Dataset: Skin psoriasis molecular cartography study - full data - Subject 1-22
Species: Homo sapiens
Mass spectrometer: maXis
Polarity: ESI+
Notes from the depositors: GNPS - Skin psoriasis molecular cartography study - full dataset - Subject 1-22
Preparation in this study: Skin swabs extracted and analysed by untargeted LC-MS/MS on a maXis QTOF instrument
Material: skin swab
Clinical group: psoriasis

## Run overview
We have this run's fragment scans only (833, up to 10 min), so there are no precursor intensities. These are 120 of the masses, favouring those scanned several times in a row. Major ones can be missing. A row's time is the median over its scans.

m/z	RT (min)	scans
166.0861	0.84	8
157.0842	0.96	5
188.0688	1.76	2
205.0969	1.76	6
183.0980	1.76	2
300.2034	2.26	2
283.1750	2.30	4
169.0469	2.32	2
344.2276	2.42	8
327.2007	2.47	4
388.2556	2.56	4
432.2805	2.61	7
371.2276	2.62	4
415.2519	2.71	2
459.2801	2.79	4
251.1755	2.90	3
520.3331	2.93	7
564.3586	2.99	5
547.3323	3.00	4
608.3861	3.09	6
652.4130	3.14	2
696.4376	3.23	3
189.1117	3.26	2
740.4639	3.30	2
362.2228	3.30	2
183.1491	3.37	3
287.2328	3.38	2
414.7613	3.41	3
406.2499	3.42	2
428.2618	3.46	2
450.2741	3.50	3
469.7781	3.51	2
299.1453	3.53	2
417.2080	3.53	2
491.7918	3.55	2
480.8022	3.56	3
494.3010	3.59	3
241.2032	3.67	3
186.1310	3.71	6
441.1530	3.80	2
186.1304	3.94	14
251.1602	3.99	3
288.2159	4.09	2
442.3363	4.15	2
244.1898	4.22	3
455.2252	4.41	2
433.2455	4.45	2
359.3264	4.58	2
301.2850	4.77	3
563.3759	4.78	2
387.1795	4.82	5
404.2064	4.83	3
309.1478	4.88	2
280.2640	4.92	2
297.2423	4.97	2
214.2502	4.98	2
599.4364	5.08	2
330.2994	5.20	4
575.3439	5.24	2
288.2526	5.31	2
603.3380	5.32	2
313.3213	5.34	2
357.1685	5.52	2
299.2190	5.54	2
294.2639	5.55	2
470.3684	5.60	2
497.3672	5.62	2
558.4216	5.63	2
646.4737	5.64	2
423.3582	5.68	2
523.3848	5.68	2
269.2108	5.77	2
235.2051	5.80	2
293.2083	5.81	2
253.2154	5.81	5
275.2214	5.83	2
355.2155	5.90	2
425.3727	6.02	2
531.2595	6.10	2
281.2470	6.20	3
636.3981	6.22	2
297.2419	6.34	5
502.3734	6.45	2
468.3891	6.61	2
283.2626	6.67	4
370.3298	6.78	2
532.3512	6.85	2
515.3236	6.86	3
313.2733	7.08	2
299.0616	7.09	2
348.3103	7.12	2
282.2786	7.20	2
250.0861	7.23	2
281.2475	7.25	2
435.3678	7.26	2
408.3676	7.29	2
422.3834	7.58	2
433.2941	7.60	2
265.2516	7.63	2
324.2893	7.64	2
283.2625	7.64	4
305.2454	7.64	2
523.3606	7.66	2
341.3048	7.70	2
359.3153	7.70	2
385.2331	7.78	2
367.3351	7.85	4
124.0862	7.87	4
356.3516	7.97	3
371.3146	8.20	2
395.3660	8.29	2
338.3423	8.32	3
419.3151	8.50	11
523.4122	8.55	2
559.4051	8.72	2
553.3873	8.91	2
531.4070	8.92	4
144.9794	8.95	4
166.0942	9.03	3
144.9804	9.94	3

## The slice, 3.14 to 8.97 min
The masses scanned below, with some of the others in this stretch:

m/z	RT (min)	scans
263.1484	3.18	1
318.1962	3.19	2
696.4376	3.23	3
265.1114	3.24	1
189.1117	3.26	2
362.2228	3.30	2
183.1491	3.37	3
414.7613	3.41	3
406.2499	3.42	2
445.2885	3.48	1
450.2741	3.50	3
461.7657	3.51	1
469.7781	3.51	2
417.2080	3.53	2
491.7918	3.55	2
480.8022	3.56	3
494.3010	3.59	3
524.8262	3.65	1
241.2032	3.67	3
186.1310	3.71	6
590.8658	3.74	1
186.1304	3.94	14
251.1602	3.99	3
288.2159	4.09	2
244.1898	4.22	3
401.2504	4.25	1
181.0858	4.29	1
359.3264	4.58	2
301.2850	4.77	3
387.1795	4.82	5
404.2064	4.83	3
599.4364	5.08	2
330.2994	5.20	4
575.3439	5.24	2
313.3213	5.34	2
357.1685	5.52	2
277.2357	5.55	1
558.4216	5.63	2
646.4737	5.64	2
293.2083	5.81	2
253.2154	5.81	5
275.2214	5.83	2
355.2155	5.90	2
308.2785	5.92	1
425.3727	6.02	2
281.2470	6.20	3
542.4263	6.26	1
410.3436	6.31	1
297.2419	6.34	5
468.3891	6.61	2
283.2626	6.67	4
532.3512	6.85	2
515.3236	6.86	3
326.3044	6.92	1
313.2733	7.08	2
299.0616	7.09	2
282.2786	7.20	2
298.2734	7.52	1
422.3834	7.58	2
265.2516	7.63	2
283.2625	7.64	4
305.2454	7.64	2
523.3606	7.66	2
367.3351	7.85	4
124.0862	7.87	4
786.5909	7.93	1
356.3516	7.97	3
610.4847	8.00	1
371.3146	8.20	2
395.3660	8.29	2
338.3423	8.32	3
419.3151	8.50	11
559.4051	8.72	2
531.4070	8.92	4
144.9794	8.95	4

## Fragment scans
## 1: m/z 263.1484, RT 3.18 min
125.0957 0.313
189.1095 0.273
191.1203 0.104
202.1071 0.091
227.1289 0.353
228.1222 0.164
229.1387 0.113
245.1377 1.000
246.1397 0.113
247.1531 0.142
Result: C12H23O6+; most likely C12H22O6 as [M+H]+. No structure assigned.
Fragment ions:
- 245.1377: C12H21O5+ (loss of H2O)
- 227.1289: C12H19O4+ (loss of 2 H2O)
- 125.0957: C8H13O+

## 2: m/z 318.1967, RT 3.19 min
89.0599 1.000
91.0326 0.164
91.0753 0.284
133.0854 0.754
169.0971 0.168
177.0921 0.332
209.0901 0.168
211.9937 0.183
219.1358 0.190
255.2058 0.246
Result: By mass alone: 91.0753 C4H11O2+, 89.0599 C4H9O2+. Possible markers: 89.0599 (polyethylene glycol unit).

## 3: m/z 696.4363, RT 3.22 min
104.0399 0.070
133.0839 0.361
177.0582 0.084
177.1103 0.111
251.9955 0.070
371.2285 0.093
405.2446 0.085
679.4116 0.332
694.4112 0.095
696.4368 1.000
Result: Tentative composition C30H66NO16+.

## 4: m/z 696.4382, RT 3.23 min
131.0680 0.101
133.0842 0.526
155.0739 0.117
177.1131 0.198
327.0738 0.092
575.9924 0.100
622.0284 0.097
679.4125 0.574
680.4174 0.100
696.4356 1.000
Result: Tentative composition C30H66NO16+. This scan alone may not settle the call.

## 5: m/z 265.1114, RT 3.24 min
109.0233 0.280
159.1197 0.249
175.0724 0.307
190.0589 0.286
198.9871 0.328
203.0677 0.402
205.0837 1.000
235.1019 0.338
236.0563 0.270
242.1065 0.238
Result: Neutral losses: CH2O to 235.1019.

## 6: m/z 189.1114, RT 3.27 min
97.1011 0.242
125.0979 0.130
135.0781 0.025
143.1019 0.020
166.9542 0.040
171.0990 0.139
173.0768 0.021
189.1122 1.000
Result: Ion formula C9H17O4+; adduct and structure open. This scan alone may not settle the call.

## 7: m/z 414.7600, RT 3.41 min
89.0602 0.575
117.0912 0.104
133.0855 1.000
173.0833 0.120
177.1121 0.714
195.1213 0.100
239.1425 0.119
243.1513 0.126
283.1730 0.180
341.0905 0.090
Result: By mass alone: 89.0602 C4H9O2+. Possible markers: 89.0602 (polyethylene glycol unit).

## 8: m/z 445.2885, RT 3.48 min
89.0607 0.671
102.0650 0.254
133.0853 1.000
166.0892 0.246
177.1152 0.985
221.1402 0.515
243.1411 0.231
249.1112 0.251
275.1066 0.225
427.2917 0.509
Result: By mass alone: 102.0650 C3H8N3O+, 89.0607 C4H9O2+. Possible markers: 89.0607 (polyethylene glycol unit).

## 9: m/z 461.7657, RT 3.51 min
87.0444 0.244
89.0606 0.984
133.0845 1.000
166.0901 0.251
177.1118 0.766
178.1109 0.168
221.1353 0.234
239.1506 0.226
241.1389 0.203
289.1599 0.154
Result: By mass alone: 89.0606 C4H9O2+, 87.0444 C4H7O2+. Possible markers: 89.0606 (polyethylene glycol unit).

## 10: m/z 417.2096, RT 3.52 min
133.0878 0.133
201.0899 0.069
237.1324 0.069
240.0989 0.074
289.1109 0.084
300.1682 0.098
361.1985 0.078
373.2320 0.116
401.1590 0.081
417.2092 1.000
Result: Tentative composition C18H34NaO9+. Another ion of the same compound would help confirm this.

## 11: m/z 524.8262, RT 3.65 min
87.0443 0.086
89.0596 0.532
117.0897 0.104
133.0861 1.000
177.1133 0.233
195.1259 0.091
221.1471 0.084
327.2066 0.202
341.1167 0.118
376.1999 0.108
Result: By mass alone: 89.0596 C4H9O2+, 87.0443 C4H7O2+. Possible markers: 89.0596 (polyethylene glycol unit).

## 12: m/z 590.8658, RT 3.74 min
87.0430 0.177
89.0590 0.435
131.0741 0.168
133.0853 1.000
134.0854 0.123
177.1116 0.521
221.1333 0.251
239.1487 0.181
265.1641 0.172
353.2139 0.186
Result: By mass alone: 89.0590 C4H9O2+, 87.0430 C4H7O2+. Possible markers: 89.0590 (polyethylene glycol unit).

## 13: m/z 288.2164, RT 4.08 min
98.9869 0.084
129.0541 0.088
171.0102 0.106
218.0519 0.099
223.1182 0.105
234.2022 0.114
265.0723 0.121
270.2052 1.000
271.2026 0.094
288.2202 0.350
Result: Ion formula C15H30NO4+; adduct and structure open.
Fragment ions:
- 270.2052: C15H28NO3+ (loss of H2O)
- 129.0541: C6H9O3+

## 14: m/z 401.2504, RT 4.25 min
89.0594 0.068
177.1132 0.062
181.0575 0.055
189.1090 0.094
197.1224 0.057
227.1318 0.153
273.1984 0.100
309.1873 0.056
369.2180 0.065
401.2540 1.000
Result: By mass alone: 89.0594 C4H9O2+. Possible markers: 89.0594 (polyethylene glycol unit).

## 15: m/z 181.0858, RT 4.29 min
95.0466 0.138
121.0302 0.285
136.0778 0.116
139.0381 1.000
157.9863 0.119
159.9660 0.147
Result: [M+H]+ of C10H12O3; best candidate, uncertain: Propylparaben, CCCOC(=O)c1ccc(O)cc1. This scan alone may not settle the call.
Fragment ions:
- 139.0381: C7H7O3+ (loss of C3H6)
Candidates for C10H12O3 [M+H]+, with the chance of each:
- Propylparaben, CCCOC(=O)c1ccc(O)cc1 69%
- Isopropylparaben, CC(C)OC(=O)c1ccc(O)cc1 4%
- none of these 27%

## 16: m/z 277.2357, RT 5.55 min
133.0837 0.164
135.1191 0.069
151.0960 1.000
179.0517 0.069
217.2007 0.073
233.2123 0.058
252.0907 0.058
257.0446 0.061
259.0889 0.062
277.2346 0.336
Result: [M+H]+ of C15H32O4; best candidate, uncertain: 2-[2-(2-nonoxyethoxy)ethoxy]ethanol, CCCCCCCCCOCCOCCOCCO. This scan alone may not settle the call.
Fragment ions:
- 277.2346: C15H33O4+ (precursor)
- 233.2123: C13H29O3+ (loss of C2H4O)
- 151.0960: C6H15O4+
Candidates for C15H32O4 [M+H]+, with the chance of each:
- 2-[2-(2-nonoxyethoxy)ethoxy]ethanol, CCCCCCCCCOCCOCCOCCO 57%
- none of these 43%

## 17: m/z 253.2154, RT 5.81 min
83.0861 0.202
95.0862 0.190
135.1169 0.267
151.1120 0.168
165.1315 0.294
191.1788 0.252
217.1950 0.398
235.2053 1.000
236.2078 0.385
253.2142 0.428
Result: Ion formula C16H29O2+; adduct and structure open.
Fragment ions:
- 253.2142: C16H29O2+ (precursor)
- 235.2053: C16H27O+ (loss of H2O)
- 217.1950: C16H25+ (loss of 2 H2O)
- 191.1788: C14H23+ (loss of C2H6O2)
- 151.1120: C10H15O+
- 135.1169: C10H15+
- 95.0862: C7H11+
- 83.0861: C6H11+

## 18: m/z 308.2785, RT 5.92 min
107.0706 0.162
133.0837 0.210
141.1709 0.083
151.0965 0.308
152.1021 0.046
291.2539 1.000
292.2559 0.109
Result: C16H38NO4+; most likely C16H34O4 as [M+NH4]+. No structure assigned. Class: Organooxygen compounds.
Fragment ions:
- 291.2539: C16H35O4+ (loss of NH3)
- 151.0965: C6H15O4+
- 107.0706: C4H11O3+
Candidates for C16H34O4 [M+NH4]+, with the chance of each:
- 2-[2-(2-decoxyethoxy)ethoxy]ethanol, CCCCCCCCCCOCCOCCOCCO 13%
- 2-[2-[2-(7-methylnonoxy)ethoxy]ethoxy]ethanol, CCC(C)CCCCCCOCCOCCOCCO 5%
- 2-[2-[2-(8-methylnonoxy)ethoxy]ethoxy]ethanol, CC(C)CCCCCCCOCCOCCOCCO 4%
- none of these 78%

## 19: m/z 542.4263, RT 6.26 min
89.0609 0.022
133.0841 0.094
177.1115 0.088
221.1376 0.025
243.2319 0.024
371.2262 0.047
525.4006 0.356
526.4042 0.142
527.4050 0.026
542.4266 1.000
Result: C27H60NO9+; most likely C27H56O9 as [M+NH4]+. No structure assigned. Class: Organooxygen compounds.
Fragment ions:
- 542.4266: C27H60NO9+ (precursor)
- 525.4006: C27H57O9+ (loss of NH3)
- 371.2262: C16H35O9+
- 243.2319: C15H31O2+
- 221.1376: C10H21O5+
- 177.1115: C8H17O4+
Candidates for C27H56O9 [M+NH4]+, with the chance of each:
- CCCCCCCCCCCOCCOCCOCCOCCOCCOCCOCCOCCO 47%
- none of these 53%

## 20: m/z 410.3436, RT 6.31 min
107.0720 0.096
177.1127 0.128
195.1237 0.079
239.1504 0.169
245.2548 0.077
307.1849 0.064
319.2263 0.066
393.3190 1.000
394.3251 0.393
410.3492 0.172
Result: C21H48NO6+; most likely C21H44O6 as [M+NH4]+. No structure assigned. Class: Organooxygen compounds.
Fragment ions:
- 410.3492: C21H48NO6+ (precursor)
- 393.3190: C21H45O6+ (loss of NH3)
- 239.1504: C10H23O6+
- 195.1237: C8H19O5+
Candidates for C21H44O6 [M+NH4]+, with the chance of each:
- 2-[2-[2-[2-(2-undecoxyethoxy)ethoxy]ethoxy]ethoxy]ethanol, CCCCCCCCCCCOCCOCCOCCOCCOCCO 45%
- CC(C)CCCCCCCCOCCOCCOCCOCCOCCO 9%
- CCC(C)CCCCCCCOCCOCCOCCOCCOCCO 7%
- CCCCCCCC(C)CCOCCOCCOCCOCCOCCO 4%
- none of these 35%

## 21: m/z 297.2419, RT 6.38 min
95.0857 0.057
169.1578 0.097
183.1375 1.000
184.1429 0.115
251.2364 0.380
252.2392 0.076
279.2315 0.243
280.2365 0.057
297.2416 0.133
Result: Ion formula C18H33O3+; adduct and structure open.
Fragment ions:
- 297.2416: C18H33O3+ (precursor)
- 279.2315: C18H31O2+ (loss of H2O)
- 251.2364: C17H31O+ (loss of CH2O2)
- 183.1375: C11H19O2+
- 169.1578: C11H21O+
- 95.0857: C7H11+

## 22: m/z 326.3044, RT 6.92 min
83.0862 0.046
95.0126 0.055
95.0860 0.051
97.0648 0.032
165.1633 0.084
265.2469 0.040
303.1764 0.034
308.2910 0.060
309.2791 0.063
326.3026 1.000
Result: Ion formula C20H40NO2+; adduct and structure open.
Fragment ions:
- 326.3026: C20H40NO2+ (precursor)
- 309.2791: C20H37O2+ (loss of NH3)
- 165.1633: C12H21+
- 97.0648: C6H9O+
- 95.0860: C7H11+
- 83.0862: C6H11+

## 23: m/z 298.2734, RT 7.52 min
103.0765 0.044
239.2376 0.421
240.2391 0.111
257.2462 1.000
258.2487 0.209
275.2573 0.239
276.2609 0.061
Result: Ion formula C18H36NO2+; adduct and structure open.
Fragment ions:
- 257.2462: C16H33O2+ (loss of C2H3N)
- 239.2376: C16H31O+ (loss of C2H5NO)
- 103.0765: C5H11O2+

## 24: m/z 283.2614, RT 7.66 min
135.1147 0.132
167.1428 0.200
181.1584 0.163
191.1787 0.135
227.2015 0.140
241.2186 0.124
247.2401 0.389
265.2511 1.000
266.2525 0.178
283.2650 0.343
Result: Ion formula C18H35O2+; adduct and structure open.
Fragment ions:
- 283.2650: C18H35O2+ (precursor)
- 265.2511: C18H33O+ (loss of H2O)
- 247.2401: C18H31+ (loss of 2 H2O)
- 227.2015: C14H27O2+ (loss of C4H8)
- 181.1584: C12H21O+
- 167.1428: C11H19O+

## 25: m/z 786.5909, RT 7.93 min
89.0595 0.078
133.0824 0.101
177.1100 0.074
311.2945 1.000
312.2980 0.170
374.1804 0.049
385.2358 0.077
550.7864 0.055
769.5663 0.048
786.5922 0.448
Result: Tentative composition C40H84NO13+.
Fragment ions:
- 786.5922: C40H84NO13+ (precursor)
- 769.5663: C40H81O13+ (loss of NH3)
- 385.2358: C24H33O4+
- 374.1804: C17H28NO8+
- 311.2945: C20H39O2+
- 89.0595: C4H9O2+

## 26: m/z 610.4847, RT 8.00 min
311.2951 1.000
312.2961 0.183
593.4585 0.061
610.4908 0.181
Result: C32H68NO9+; most likely C32H64O9 as [M+NH4]+. No structure assigned. Class: Fatty Acyls.
Fragment ions:
- 610.4908: C32H68NO9+ (precursor)
- 593.4585: C32H65O9+ (loss of NH3)
- 311.2951: C20H39O2+
Candidates for C32H64O9 [M+NH4]+, with the chance of each:
- CCCCCCCCCCCCCCCCCC(=O)OCCOCCOCCOCCOCCOCCOCCO 57%
- none of these 43%

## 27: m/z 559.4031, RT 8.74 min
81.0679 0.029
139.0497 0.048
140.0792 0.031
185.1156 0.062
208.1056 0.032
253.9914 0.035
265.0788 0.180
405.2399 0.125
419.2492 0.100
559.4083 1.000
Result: By mass alone: 139.0497 C6H7N2O2+.

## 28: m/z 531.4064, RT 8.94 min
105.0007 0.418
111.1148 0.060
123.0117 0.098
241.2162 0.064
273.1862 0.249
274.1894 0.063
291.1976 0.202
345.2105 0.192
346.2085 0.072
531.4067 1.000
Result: [M+H]+ of C30H58O5S; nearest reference CCCCCCCCCCCCOC(=O)CCSCCC(=O)OCCCCCCC(O)CCCCC, or a close isomer. Chain, branch and double-bond positions are not determined. (Organic acids and derivatives / Carboxylic acids and derivatives).
Fragment ions:
- 531.4067: C30H59O5S+ (precursor)
- 345.2105: C18H33O4S+
- 291.1976: C15H31O3S+
- 241.2162: C15H29O2+
- 123.0117: C3H7O3S+
- 105.0007: C3H5O2S+

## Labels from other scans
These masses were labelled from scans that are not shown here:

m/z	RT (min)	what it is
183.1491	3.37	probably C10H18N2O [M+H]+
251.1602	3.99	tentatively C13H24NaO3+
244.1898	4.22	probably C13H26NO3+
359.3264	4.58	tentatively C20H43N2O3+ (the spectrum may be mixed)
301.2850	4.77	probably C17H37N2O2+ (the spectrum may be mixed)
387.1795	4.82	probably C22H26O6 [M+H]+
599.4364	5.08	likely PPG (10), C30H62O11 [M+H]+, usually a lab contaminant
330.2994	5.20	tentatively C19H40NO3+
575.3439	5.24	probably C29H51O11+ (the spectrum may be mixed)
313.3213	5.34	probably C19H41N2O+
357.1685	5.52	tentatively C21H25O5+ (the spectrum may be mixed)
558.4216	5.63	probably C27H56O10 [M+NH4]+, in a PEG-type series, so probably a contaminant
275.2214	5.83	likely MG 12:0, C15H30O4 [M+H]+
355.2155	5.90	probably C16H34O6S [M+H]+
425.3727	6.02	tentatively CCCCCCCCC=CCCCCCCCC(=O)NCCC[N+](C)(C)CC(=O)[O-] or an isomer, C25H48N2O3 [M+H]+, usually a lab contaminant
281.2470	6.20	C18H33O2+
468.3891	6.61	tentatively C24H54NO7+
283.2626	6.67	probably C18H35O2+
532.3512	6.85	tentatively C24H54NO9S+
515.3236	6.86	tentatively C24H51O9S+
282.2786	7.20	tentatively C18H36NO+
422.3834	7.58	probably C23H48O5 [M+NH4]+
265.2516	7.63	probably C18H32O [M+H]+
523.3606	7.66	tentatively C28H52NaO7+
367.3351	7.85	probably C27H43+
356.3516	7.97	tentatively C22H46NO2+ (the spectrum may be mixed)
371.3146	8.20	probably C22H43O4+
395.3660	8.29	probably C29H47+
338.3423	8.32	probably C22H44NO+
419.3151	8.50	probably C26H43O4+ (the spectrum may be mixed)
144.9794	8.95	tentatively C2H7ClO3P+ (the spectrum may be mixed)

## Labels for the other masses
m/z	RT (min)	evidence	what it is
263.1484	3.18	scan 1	probably C12H22O6 [M+H]+
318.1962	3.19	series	probably a PEG-type polymer or detergent, one of a series with steps of C2H4O
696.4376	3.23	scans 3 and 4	tentatively C30H66NO16+, in a PEG-type series, so probably a contaminant
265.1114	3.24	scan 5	unknown
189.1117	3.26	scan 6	probably C9H17O4+
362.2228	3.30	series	probably a PEG-type polymer or detergent, one of a series with steps of C2H4O
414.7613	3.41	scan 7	unknown
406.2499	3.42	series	probably a PEG-type polymer or detergent, one of a series with steps of C2H4O
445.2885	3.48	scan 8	unknown
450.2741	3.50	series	probably a PEG-type polymer or detergent, one of a series with steps of C2H4O
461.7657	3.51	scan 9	unknown
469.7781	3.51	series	probably a PEG-type polymer or detergent, one of a series with steps of C2H4O
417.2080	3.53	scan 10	tentatively C18H34NaO9+
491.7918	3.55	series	probably a PEG-type polymer or detergent, one of a series with steps of C2H4O
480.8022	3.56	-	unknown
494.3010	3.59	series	probably a PEG-type polymer or detergent, one of a series with steps of C2H4O
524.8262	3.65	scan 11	unknown
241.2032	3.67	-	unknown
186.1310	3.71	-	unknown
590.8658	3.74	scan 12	unknown
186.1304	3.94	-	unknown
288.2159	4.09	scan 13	C15H30NO4+
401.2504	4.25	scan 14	unknown
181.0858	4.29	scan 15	tentatively Propylparaben, C10H12O3 [M+H]+
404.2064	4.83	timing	probably [M+NH4]+ of the molecule that gives 387.1795 (C22H26O6)
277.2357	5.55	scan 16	tentatively 2-[2-(2-nonoxyethoxy)ethoxy]ethanol, C15H32O4 [M+H]+, usually a lab contaminant
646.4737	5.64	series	probably a PEG-type polymer or detergent, one of a series with steps of C2H4O
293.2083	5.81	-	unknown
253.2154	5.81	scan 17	C16H29O2+
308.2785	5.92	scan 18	probably C16H34O4 [M+NH4]+
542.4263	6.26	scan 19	probably C27H56O9 [M+NH4]+
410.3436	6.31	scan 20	probably C21H44O6 [M+NH4]+
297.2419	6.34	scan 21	C18H33O3+
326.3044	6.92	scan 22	C20H40NO2+
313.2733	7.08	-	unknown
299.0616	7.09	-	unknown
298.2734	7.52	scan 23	C18H36NO2+
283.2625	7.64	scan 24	C18H35O2+
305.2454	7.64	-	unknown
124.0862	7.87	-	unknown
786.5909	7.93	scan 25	tentatively C40H84NO13+
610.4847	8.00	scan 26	probably C32H64O9 [M+NH4]+
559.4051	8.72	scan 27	unknown
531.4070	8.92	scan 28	tentatively CCCCCCCCCCCCOC(=O)CCSCCC(=O)OCCCCCCC(O)CCCCC or an isomer, C30H58O5S [M+H]+, usually a lab contaminant

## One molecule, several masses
- At 4.82 min, 2 masses probably come from one molecule, C22H26O6: 387.1795 [M+H]+ and 404.2064 [M+NH4]+.